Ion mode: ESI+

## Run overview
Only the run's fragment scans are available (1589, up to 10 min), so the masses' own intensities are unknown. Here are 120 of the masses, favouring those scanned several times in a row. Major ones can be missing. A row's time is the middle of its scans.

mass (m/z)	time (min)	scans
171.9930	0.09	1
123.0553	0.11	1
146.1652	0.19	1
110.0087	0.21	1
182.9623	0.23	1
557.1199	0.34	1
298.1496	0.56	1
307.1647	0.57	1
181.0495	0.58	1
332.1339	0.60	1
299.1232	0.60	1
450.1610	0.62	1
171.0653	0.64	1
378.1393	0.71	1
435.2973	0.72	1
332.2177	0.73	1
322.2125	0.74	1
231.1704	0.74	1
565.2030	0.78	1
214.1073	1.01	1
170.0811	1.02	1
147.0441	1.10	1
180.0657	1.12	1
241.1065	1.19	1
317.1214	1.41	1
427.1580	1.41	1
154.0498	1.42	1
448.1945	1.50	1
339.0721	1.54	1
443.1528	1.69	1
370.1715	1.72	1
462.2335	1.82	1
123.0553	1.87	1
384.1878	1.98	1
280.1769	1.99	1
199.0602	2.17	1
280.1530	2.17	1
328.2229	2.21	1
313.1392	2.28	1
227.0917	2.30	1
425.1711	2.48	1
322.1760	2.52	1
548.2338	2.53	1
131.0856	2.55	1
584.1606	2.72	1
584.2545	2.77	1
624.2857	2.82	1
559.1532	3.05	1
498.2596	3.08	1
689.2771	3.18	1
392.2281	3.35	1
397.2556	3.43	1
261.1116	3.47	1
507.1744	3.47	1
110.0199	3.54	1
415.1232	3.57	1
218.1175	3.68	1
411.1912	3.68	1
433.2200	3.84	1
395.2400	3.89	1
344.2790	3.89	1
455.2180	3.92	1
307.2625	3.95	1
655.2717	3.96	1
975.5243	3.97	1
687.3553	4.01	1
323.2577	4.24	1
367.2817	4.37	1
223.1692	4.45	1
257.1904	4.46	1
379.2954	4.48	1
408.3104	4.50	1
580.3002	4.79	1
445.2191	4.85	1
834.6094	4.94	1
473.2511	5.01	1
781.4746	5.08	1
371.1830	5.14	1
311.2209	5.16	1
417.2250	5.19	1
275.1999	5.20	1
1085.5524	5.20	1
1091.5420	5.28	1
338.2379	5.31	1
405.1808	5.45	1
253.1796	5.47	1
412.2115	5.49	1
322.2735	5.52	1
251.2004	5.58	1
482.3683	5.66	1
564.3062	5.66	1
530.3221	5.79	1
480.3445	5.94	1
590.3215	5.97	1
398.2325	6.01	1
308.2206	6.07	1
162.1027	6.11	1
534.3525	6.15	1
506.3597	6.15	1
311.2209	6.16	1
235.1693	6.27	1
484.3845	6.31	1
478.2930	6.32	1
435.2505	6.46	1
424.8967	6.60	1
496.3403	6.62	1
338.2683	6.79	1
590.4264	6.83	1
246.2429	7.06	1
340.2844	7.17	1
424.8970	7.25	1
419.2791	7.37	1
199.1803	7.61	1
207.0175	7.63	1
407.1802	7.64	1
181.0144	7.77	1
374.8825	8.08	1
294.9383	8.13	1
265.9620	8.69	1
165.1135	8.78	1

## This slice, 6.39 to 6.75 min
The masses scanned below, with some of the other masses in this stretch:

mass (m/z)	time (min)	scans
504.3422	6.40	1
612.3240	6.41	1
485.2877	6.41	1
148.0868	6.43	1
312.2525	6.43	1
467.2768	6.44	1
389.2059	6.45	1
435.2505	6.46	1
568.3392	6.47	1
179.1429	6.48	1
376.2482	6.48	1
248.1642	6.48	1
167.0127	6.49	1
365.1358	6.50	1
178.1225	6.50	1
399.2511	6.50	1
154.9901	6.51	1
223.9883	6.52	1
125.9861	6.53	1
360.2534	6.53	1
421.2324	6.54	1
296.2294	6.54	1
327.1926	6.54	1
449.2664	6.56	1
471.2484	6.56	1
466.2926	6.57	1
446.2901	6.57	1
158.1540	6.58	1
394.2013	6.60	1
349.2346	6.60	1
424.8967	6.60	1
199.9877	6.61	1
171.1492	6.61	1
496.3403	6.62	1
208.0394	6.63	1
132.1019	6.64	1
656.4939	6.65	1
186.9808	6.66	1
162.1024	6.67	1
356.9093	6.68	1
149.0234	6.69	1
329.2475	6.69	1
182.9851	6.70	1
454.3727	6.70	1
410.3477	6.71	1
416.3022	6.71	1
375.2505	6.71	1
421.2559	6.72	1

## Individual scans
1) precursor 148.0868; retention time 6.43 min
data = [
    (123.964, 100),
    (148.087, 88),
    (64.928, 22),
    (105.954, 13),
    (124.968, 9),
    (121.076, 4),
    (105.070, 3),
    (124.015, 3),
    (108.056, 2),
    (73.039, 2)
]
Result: Ion formula probably C8H10N3+. A better scan would help confirm this.

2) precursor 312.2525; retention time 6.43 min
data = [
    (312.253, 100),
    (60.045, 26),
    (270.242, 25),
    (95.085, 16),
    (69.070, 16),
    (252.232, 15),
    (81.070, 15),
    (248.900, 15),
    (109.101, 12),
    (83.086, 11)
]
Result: The ion is C18H34NO3+. Confidence 0.99.
Peaks:
m/z 60.045 C2H6NO+
m/z 69.070 C5H9+
m/z 81.070 C6H9+
m/z 83.086 C6H11+
m/z 95.085 C7H11+
m/z 109.101 C8H13+
m/z 252.232 C16H30NO+ (C2H4O2 lost)
m/z 270.242 C16H32NO2+ (C2H2O lost)
m/z 312.253 C18H34NO3+ precursor

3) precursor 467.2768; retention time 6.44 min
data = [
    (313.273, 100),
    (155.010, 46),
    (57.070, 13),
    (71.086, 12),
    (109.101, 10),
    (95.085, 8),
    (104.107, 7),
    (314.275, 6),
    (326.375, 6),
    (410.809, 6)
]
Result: Ion formula probably C22H44O8P+. Confidence 0.68.
Peaks:
m/z 57.070 C4H9+
m/z 71.086 C5H11+
m/z 95.085 C7H11+
m/z 109.101 C8H13+
m/z 155.010 C3H8O5P+
m/z 313.273 C19H37O3+ (C3H7O5P lost)

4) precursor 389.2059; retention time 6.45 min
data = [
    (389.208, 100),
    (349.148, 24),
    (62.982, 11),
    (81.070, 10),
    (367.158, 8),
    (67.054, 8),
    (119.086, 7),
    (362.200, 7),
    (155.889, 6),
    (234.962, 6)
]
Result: Ion formula probably C21H29N2O5+. This ion alone may not settle the call.

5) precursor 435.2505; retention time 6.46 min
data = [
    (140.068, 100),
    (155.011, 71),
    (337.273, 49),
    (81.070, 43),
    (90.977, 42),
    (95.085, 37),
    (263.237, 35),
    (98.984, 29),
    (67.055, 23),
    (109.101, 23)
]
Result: The ion is C21H40O7P+. Confidence 0.94. Class: Glycerophospholipids.
Peaks:
m/z 67.055 C5H7+
m/z 81.070 C6H9+
m/z 95.085 C7H11+
m/z 98.984 H4O4P+
m/z 109.101 C8H13+
m/z 155.011 C3H8O5P+
m/z 263.237 C18H31O+ (C3H9O6P lost)
m/z 337.273 C21H37O3+ (H3PO4 lost)

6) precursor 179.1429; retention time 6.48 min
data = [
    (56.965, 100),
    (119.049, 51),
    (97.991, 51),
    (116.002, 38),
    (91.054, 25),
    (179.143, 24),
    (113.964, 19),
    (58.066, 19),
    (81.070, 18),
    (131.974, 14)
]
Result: The ion is C12H19O+. A better scan would help confirm this. Much of the strong signal is not assigned to this ion.

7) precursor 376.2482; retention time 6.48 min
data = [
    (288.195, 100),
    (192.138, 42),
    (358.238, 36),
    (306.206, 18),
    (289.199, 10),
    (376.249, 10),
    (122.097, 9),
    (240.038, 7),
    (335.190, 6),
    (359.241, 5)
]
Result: [M+H]+ of C22H33NO4, probably Neotuberostemonine, CCC1C2CCCCN3C(C4CC(C)C(=O)O4)CC(C4C(C)C(=O)OC14)C23. Confidence 0.81. Class: Organooxygen compounds.
Peaks:
m/z 122.097 C8H12N+
m/z 192.138 C12H18NO+ (C10H16O3 lost)
m/z 288.195 C18H26NO2+ (C4H8O2 lost)
m/z 306.206 C18H28NO3+ (C4H6O lost)
m/z 358.238 C22H32NO3+ (H2O lost)
m/z 376.249 C22H34NO4+ precursor
Ranked candidates for C22H33NO4 [M+H]+:
Neotuberostemonine, CCC1C2CCCCN3C(C4CC(C)C(=O)O4)CC(C4C(C)C(=O)OC14)C23: 0.81
other: 0.19

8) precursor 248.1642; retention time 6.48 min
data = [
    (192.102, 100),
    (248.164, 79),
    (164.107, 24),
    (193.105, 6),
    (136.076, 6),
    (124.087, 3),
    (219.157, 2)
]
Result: Likely formula C15H21NO2 ([M+H]+, ion C15H22NO2+). Confidence 0.86.
Peaks:
m/z 136.076 C8H10NO+ (C7H12O lost)
m/z 164.107 C10H14NO+ (C5H8O lost)
m/z 192.102 C11H14NO2+ (C4H8 lost)
m/z 248.164 C15H22NO2+ precursor

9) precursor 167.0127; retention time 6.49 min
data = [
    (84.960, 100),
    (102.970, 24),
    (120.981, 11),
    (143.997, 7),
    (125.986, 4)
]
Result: Likely inorganic or metal-containing ion. Confidence 0.80.

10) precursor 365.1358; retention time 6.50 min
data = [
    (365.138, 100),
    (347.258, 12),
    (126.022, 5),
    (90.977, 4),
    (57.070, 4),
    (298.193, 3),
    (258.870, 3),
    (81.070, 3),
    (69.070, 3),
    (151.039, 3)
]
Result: Ion formula probably C20H22NaO5+. A better scan would help confirm this.

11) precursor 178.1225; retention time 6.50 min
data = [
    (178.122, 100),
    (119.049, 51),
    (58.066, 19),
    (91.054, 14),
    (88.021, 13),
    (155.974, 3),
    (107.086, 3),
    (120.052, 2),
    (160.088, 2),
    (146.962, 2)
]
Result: The ion is C11H16NO+. Confidence 1.00.
Peaks:
m/z 58.066 C3H8N+ (C8H8O lost)
m/z 91.054 C7H7+ (C4H9NO lost)
m/z 107.086 C8H11+ (C3H5NO lost)
m/z 119.049 C8H7O+ (C3H9N lost)
m/z 178.122 C11H16NO+ precursor
Ranked candidates for C11H16NO [M]+:
(3-formylphenyl)methyl-trimethylazanium, C[N+](C)(C)Cc1cccc(C=O)c1: 0.34
(2-formylphenyl)methyl-trimethylazanium, C[N+](C)(C)Cc1ccccc1C=O: 0.27
trimethyl(phenacyl)azanium, C[N+](C)(C)CC(=O)c1ccccc1: 0.16
(4-formylphenyl)methyl-trimethylazanium, C[N+](C)(C)Cc1ccc(C=O)cc1: 0.04
other: 0.19

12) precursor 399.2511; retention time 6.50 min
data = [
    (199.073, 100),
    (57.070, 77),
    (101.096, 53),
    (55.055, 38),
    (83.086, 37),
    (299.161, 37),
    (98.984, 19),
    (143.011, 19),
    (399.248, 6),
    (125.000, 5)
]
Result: [M+H]+ of C18H39O7P, probably Tri(butoxyethyl)phosphate, CCCCOCCOP(=O)(OCCOCCCC)OCCOCCCC. Confidence 0.86. Class: Organic phosphoric acids and derivatives.
Peaks:
m/z 55.055 C4H7+
m/z 57.070 C4H9+ from *CCCC
m/z 83.086 C6H11+
m/z 98.984 H4O4P+
m/z 101.096 C6H13O+ from *CCOCCCC
m/z 125.000 C2H6O4P+
m/z 143.011 C2H8O5P+
m/z 199.073 C6H16O5P+
m/z 299.161 C12H28O6P+ from *OP(=O)(OCCOCCCC)OCCOCCCC
m/z 399.248 C18H40O7P+ precursor
Ranked candidates for C18H39O7P [M+H]+:
Tri(butoxyethyl)phosphate, CCCCOCCOP(=O)(OCCOCCCC)OCCOCCCC: 0.86
other: 0.14

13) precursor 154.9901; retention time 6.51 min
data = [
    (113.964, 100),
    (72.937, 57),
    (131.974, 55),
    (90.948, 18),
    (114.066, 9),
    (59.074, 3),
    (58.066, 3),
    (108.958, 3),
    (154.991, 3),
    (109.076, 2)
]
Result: Likely inorganic or metal-containing ion. Confidence 0.80.

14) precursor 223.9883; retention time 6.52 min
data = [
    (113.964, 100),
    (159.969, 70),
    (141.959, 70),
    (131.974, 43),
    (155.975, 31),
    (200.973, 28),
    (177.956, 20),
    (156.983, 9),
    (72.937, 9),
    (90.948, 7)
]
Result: Likely inorganic or metal-containing ion. Confidence 0.80.

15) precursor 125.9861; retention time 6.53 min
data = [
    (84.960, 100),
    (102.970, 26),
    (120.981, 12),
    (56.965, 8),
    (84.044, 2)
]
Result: Likely calcium adduct ion: CaC3H4NO2+. Confidence 0.65.

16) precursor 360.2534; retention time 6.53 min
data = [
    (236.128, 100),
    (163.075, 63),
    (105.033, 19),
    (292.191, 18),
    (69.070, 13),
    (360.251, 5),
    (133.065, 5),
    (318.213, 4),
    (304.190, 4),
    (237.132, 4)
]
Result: Likely formula C22H33NO3 ([M+H]+, ion C22H34NO3+). Confidence 0.92.
Peaks:
m/z 69.070 C5H9+
m/z 105.033 C7H5O+
m/z 133.065 C9H9O+
m/z 163.075 C10H11O2+ (C12H23NO lost)
m/z 236.128 C13H18NO3+ (C9H16 lost)
m/z 292.191 C17H26NO3+ (C5H8 lost)
m/z 304.190 C18H26NO3+ (C4H8 lost)
m/z 360.251 C22H34NO3+ precursor
Ranked candidates for C22H33NO3 [M+H]+:
Pericoannosin E, CC1=CCC2C(C=C(C)C(C)C2C(=O)C2(O)CC(CC(C)C)NC2=O)C1: 0.06
CCCCCC1=C(NC)C(O)=C(CC=C(C)CCC=C(C)C)C(=O)C1=O: 0.05
other: 0.89

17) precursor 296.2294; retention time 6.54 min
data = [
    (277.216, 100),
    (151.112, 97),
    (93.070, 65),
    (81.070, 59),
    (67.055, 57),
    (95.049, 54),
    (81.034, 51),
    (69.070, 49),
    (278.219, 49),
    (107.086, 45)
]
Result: Tentatively the lipid FA 18:3;O (C18H30O3, [M+H]+). What was isolated is the M+1 isotope of that ion. Confidence 0.50.

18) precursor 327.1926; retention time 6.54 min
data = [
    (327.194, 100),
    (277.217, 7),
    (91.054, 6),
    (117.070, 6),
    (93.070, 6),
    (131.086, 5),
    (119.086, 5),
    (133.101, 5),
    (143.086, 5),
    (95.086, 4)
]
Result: Likely formula C19H28O3 ([M+Na]+, ion C19H28NaO3+). Confidence 0.83.
Peaks:
m/z 91.054 C7H7+
m/z 93.070 C7H9+
m/z 95.086 C7H11+
m/z 117.070 C9H9+
m/z 119.086 C9H11+
m/z 131.086 C10H11+ (C9H17NaO3 lost)
m/z 133.101 C10H13+ (C9H15NaO3 lost)
m/z 143.086 C11H11+ (C8H17NaO3 lost)
m/z 327.194 C19H28NaO3+ precursor

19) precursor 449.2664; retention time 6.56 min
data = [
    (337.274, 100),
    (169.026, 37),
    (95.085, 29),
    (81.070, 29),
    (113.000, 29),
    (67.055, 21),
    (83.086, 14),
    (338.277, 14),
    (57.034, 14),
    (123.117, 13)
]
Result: Likely formula C22H41O7P ([M+H]+, ion C22H42O7P+). Confidence 0.94. Class: Glycerophospholipids.
Peaks:
m/z 57.034 C3H5O+
m/z 67.055 C5H7+
m/z 81.070 C6H9+
m/z 83.086 C6H11+
m/z 95.085 C7H11+
m/z 113.000 CH6O4P+
m/z 123.117 C9H15+
m/z 169.026 C4H10O5P+
m/z 337.274 C21H37O3+ (CH5O4P lost)
Ranked candidates for C22H41O7P [M+H]+:
CCCCCC=CCC=CCCCCCCCC(=O)OCC(O)COP(=O)(O)OC: 0.44
CCCCCC=CCC=CCCCCCCCC(=O)OC(CO)COP(=O)(O)OC (in silico): 0.05
other: 0.51

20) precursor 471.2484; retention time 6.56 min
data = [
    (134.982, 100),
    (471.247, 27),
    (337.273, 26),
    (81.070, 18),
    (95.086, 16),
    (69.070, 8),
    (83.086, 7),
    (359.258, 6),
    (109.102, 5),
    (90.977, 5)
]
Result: Comes out with scan 19, and together they fit one molecule, C22H41O7P, as [M+H]+ there and [M+Na]+ here. [M+Na]+ of C22H41O7P; a weak lead is CCCCCC=CCC=CCCCCCCCC(=O)OCC(O)COP(=O)(O)OC or something close to it. Confidence 0.52. Class: Glycerophospholipids.
Peaks:
m/z 69.070 C5H9+
m/z 81.070 C6H9+
m/z 83.086 C6H11+
m/z 95.086 C7H11+
m/z 109.102 C8H13+
m/z 134.982 CH5NaO4P+
m/z 359.258 C21H36NaO3+ (CH5O4P lost)
m/z 471.247 C22H41NaO7P+ precursor

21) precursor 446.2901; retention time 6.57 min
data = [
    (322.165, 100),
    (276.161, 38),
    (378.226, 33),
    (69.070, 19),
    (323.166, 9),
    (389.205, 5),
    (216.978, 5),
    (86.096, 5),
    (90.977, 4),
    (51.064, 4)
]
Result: Tentative formulas, best first: C26H40NO5+ 0.85. If right, neutral C26H39NO5, [M+H]+. Assuming C26H40NO5+: fragment formulas: 378.226 C21H32NO5+, 322.165 C17H24NO5+, 276.161 C16H22NO3+, 86.096 C5H12N+, 69.070 C5H9+. Mass differences fit C5H8 to 378.226.

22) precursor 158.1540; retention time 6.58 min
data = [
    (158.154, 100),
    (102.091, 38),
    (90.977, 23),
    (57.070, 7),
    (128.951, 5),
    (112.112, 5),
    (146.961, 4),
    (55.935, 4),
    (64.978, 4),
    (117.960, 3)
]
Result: Likely formula C9H19NO ([M+H]+, ion C9H20NO+). Confidence 0.87.
Peaks:
m/z 57.070 C4H9+ (C5H11NO lost)
m/z 102.091 C5H12NO+ (C4H8 lost)
m/z 112.112 C7H14N+ (C2H6O lost)
m/z 158.154 C9H20NO+ precursor

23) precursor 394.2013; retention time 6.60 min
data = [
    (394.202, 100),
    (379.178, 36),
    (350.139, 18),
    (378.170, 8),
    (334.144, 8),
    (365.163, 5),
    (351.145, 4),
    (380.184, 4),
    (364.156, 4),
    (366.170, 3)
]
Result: Ion formula probably C24H28NO4+. Confidence 0.80.
Peaks:
m/z 334.144 C21H20NO3+ (C3H8O lost)
m/z 350.139 C21H20NO4+ (C3H8 lost)
m/z 364.156 C22H22NO4+ (C2H6 lost)
m/z 365.163 C22H23NO4+•
m/z 366.170 C22H24NO4+ (C2H4 lost)
m/z 378.170 C23H24NO4+ (CH4 lost)
m/z 379.178 C23H25NO4+•
m/z 394.202 C24H28NO4+ precursor

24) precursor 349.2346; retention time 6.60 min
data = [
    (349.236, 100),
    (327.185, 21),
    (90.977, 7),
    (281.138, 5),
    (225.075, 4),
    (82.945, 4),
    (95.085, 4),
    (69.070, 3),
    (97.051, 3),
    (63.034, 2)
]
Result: Ion formula probably C19H34NaO4+. This ion alone may not settle the call.

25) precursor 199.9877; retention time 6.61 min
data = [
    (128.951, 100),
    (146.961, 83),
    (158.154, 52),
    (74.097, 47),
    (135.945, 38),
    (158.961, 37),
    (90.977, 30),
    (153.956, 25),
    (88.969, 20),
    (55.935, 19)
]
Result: Likely inorganic or metal-containing ion. Confidence 0.80.

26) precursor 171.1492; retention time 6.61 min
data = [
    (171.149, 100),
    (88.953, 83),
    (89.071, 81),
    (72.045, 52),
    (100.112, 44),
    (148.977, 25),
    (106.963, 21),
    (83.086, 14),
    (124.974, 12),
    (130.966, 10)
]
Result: Likely formula C9H18N2O ([M+H]+, ion C9H19N2O+). Confidence 0.89.
Peaks:
m/z 72.045 C3H6NO+ (C6H13N lost)
m/z 83.086 C6H11+ (C3H8N2O lost)
m/z 89.071 C3H9N2O+ (C6H10 lost)
m/z 100.112 C6H14N+ (C3H5NO lost)
m/z 171.149 C9H19N2O+ precursor
Ranked candidates for C9H18N2O [M+H]+:
3-Cyclohexyl-1,1-dimethylurea, CN(C)C(=O)NC1CCCCC1: 0.32
1-Cyclohexyl-3-ethylurea, CCNC(=O)NC1CCCCC1: 0.04
other: 0.64

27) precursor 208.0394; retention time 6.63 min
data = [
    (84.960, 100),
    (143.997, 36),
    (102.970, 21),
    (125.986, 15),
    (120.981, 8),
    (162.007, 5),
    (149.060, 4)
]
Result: Likely calcium adduct ion: CaC7H10N3O2+. Confidence 0.80.

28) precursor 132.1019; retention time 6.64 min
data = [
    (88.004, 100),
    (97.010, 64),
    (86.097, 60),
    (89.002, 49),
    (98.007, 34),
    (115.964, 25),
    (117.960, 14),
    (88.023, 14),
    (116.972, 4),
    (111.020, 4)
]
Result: The ion is C6H14NO2+. Much of the strong signal is not assigned to this ion.

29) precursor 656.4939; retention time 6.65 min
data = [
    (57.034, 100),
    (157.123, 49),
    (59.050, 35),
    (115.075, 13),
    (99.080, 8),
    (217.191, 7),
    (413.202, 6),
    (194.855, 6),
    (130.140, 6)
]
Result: Likely formula C33H66O11 ([M+NH4]+, ion C33H70NO11+). Confidence 0.95.
Peaks:
m/z 57.034 C3H5O+
m/z 59.050 C3H7O+
m/z 99.080 C6H11O+
m/z 115.075 C6H11O2+
m/z 157.123 C9H17O2+
Ranked candidates for C33H66O11 [M+NH4]+:
C=CCOCC(C)OCC(C)OCC(C)OCC(C)OCC(C)OCC(C)OCC(C)OCC(C)OCC(C)OCC(C)O (in silico): 0.10
C=CCOC(C)COC(C)COC(C)COC(C)COC(C)COC(C)COC(C)COC(C)COC(C)COC(C)CO (in silico): 0.08
CCC(C)(C)C(=O)OCC(C)OCC(C)OCC(C)OCC(C)OCC(C)OCC(C)OCC(C)OCC(C)OCC(C)O: 0.03
C=CCOCCCOCCCOCCCOCCCOCCCOCCCOCCCOCCCOCCCOCC(C)O: 0.03
other: 0.76

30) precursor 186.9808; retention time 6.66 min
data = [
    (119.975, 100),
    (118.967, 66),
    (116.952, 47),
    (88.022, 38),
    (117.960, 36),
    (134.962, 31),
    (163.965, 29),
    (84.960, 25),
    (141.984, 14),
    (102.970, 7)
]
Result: Likely inorganic or metal-containing ion. Confidence 0.80.

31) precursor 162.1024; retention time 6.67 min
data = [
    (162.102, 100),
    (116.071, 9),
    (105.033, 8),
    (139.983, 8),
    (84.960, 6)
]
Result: Ion formula probably C9H12N3+.

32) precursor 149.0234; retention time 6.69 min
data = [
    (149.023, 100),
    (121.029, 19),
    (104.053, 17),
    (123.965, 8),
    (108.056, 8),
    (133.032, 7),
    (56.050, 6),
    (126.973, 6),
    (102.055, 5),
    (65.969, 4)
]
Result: Ion formula probably C8H5O3+.

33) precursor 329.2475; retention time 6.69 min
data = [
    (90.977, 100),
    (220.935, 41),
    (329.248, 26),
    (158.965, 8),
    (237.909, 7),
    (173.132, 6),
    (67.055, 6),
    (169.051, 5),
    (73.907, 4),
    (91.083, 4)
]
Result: The ion is C22H33O2+. A better scan would help confirm this. Much of the strong signal is not assigned to this ion.

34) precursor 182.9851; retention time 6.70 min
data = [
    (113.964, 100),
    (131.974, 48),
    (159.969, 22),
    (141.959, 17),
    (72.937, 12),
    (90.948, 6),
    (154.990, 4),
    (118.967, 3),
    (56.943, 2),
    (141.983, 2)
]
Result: Likely inorganic or metal-containing ion. Confidence 0.80.

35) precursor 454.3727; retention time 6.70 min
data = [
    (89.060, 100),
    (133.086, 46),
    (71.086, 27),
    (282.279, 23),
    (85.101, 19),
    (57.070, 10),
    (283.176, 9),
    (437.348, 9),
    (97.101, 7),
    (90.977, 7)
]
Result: [M+NH4]+ of C23H48O7; a weak lead is CCCCCCCCCCCOCCOCCOCCOCCOCCOCCO or something close to it. Confidence 0.65. Class: Organooxygen compounds.
Peaks:
m/z 57.070 C4H9+
m/z 71.086 C5H11+
m/z 85.101 C6H13+
m/z 89.060 C4H9O2+
m/z 97.101 C7H13+
m/z 133.086 C6H13O3+
m/z 283.176 C12H27O7+ (C11H25N lost)
m/z 437.348 C23H49O7+ (NH3 lost)

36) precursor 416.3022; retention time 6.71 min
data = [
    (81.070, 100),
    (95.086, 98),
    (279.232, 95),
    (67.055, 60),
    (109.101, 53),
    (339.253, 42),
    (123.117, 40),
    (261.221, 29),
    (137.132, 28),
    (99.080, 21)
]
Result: Likely formula C22H38O6 ([M+NH4]+, ion C22H42NO6+). This ion alone may not settle the call. Confidence 0.80.
Peaks:
m/z 67.055 C5H7+
m/z 81.070 C6H9+
m/z 95.086 C7H11+
m/z 99.080 C6H11O+
m/z 109.101 C8H13+
m/z 123.117 C9H15+
m/z 137.132 C10H17+
m/z 279.232 C18H31O2+ (C4H11NO4 lost)
m/z 339.253 C20H35O4+ (C2H7NO2 lost)

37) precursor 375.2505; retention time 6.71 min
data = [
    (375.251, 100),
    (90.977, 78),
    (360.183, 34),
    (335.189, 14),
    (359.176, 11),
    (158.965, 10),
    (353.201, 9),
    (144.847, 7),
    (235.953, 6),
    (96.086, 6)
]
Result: Ion formula probably C23H35O4+. A better scan would help confirm this. Much of the strong signal is not assigned to this ion.

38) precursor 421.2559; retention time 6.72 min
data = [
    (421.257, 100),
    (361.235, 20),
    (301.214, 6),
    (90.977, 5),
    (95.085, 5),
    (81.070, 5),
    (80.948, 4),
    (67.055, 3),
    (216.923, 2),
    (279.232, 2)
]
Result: Elutes with scan 36, and together they fit one molecule, C22H38O6, as [M+NH4]+ there and [M+Na]+ here. The ion is then C22H38NaO6+.
Peaks:
m/z 67.055 C5H7+
m/z 81.070 C6H9+
m/z 95.085 C7H11+
m/z 279.232 C18H31O2+ (C4H7NaO4 lost)
m/z 301.214 C18H30NaO2+ (C4H8O4 lost)
m/z 361.235 C20H34NaO4+ (C2H4O2 lost)
m/z 421.257 C22H38NaO6+ precursor

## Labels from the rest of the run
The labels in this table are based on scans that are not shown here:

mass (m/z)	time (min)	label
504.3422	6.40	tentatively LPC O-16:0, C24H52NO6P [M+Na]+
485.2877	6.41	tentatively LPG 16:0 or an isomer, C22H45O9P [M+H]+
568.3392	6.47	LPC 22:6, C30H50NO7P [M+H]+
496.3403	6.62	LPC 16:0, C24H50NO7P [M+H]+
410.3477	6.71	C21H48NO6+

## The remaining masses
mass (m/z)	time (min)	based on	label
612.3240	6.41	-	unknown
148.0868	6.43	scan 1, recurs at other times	tentatively C8H10N3+ (perhaps background, or a peak's tail)
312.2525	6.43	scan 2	C18H34NO3+
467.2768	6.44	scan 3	tentatively C22H44O8P+
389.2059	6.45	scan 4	tentatively C21H29N2O5+
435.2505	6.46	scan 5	C21H40O7P+
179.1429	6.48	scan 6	probably C12H19O+ (the spectrum may be mixed)
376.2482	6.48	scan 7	likely Neotuberostemonine, C22H33NO4 [M+H]+
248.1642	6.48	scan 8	probably C15H21NO2 [M+H]+
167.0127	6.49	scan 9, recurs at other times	probably an inorganic or metal-containing ion (perhaps background, or a peak's tail)
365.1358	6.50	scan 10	tentatively C20H22NaO5+
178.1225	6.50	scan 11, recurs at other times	C11H16NO+ (perhaps background, or a peak's tail)
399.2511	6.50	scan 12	likely Tri(butoxyethyl)phosphate, C18H39O7P [M+H]+, usually a lab contaminant
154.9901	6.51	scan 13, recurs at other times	probably an inorganic or metal-containing ion (perhaps background, or a peak's tail)
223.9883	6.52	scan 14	probably an inorganic or metal-containing ion
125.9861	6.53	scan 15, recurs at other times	probably a calcium adduct ion (perhaps background, or a peak's tail)
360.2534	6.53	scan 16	probably C22H33NO3 [M+H]+
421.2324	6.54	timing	probably [M+Na]+ of the molecule that gives 399.2511 (likely Tri(butoxyethyl)phosphate), usually a lab contaminant
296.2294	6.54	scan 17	perhaps an isotope peak of C18H31O3+
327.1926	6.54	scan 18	probably C19H28O3 [M+Na]+
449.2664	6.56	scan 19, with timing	probably [M+H]+ of the molecule that gives 471.2484 (tentatively CCCCCC=CCC=CCCCCCCCC(=O)OCC(O)COP(=O)(O)OC or an isomer)
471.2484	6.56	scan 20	tentatively CCCCCC=CCC=CCCCCCCCC(=O)OCC(O)COP(=O)(O)OC or an isomer, C22H41O7P [M+Na]+
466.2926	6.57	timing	probably [M+NH4]+ of the molecule that gives 471.2484 (tentatively CCCCCC=CCC=CCCCCCCCC(=O)OCC(O)COP(=O)(O)OC or an isomer)
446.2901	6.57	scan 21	unknown
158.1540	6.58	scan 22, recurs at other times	probably C9H19NO [M+H]+ (perhaps background, or a peak's tail)
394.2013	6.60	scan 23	tentatively C24H28NO4+
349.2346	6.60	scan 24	tentatively C19H34NaO4+
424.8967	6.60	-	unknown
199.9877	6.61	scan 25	probably an inorganic or metal-containing ion
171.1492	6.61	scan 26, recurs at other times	probably C9H18N2O [M+H]+ (perhaps background, or a peak's tail)
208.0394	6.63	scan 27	probably a calcium adduct ion
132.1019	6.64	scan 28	probably C6H14NO2+ (the spectrum may be mixed)
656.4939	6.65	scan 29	probably C33H66O11 [M+NH4]+
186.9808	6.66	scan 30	probably an inorganic or metal-containing ion
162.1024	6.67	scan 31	tentatively C9H12N3+
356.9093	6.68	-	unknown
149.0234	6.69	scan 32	tentatively C8H5O3+
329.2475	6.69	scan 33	probably C22H33O2+ (the spectrum may be mixed)
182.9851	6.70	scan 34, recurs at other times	probably an inorganic or metal-containing ion (perhaps background, or a peak's tail)
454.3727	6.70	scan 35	tentatively CCCCCCCCCCCOCCOCCOCCOCCOCCOCCO or an isomer, C23H48O7 [M+NH4]+, usually a lab contaminant
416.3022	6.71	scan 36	probably C22H38O6 [M+NH4]+
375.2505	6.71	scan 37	tentatively C23H35O4+ (the spectrum may be mixed)
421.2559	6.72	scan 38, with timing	probably [M+Na]+ of the molecule that gives 416.3022 (C22H38O6)

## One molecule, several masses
- At 6.50 min, 2 masses probably come from one molecule, likely Tri(butoxyethyl)phosphate (C18H39O7P), usually a lab contaminant: 399.2511 [M+H]+ and 421.2324 [M+Na]+.
- At 6.56 min, 3 masses probably come from one molecule, tentatively CCCCCC=CCC=CCCCCCCCC(=O)OCC(O)COP(=O)(O)OC or an isomer (C22H41O7P): 471.2484 [M+Na]+, 449.2664 [M+H]+ and 466.2926 [M+NH4]+.
- At 6.71 min, 2 masses probably come from one molecule, C22H38O6: 416.3022 [M+NH4]+ and 421.2559 [M+Na]+.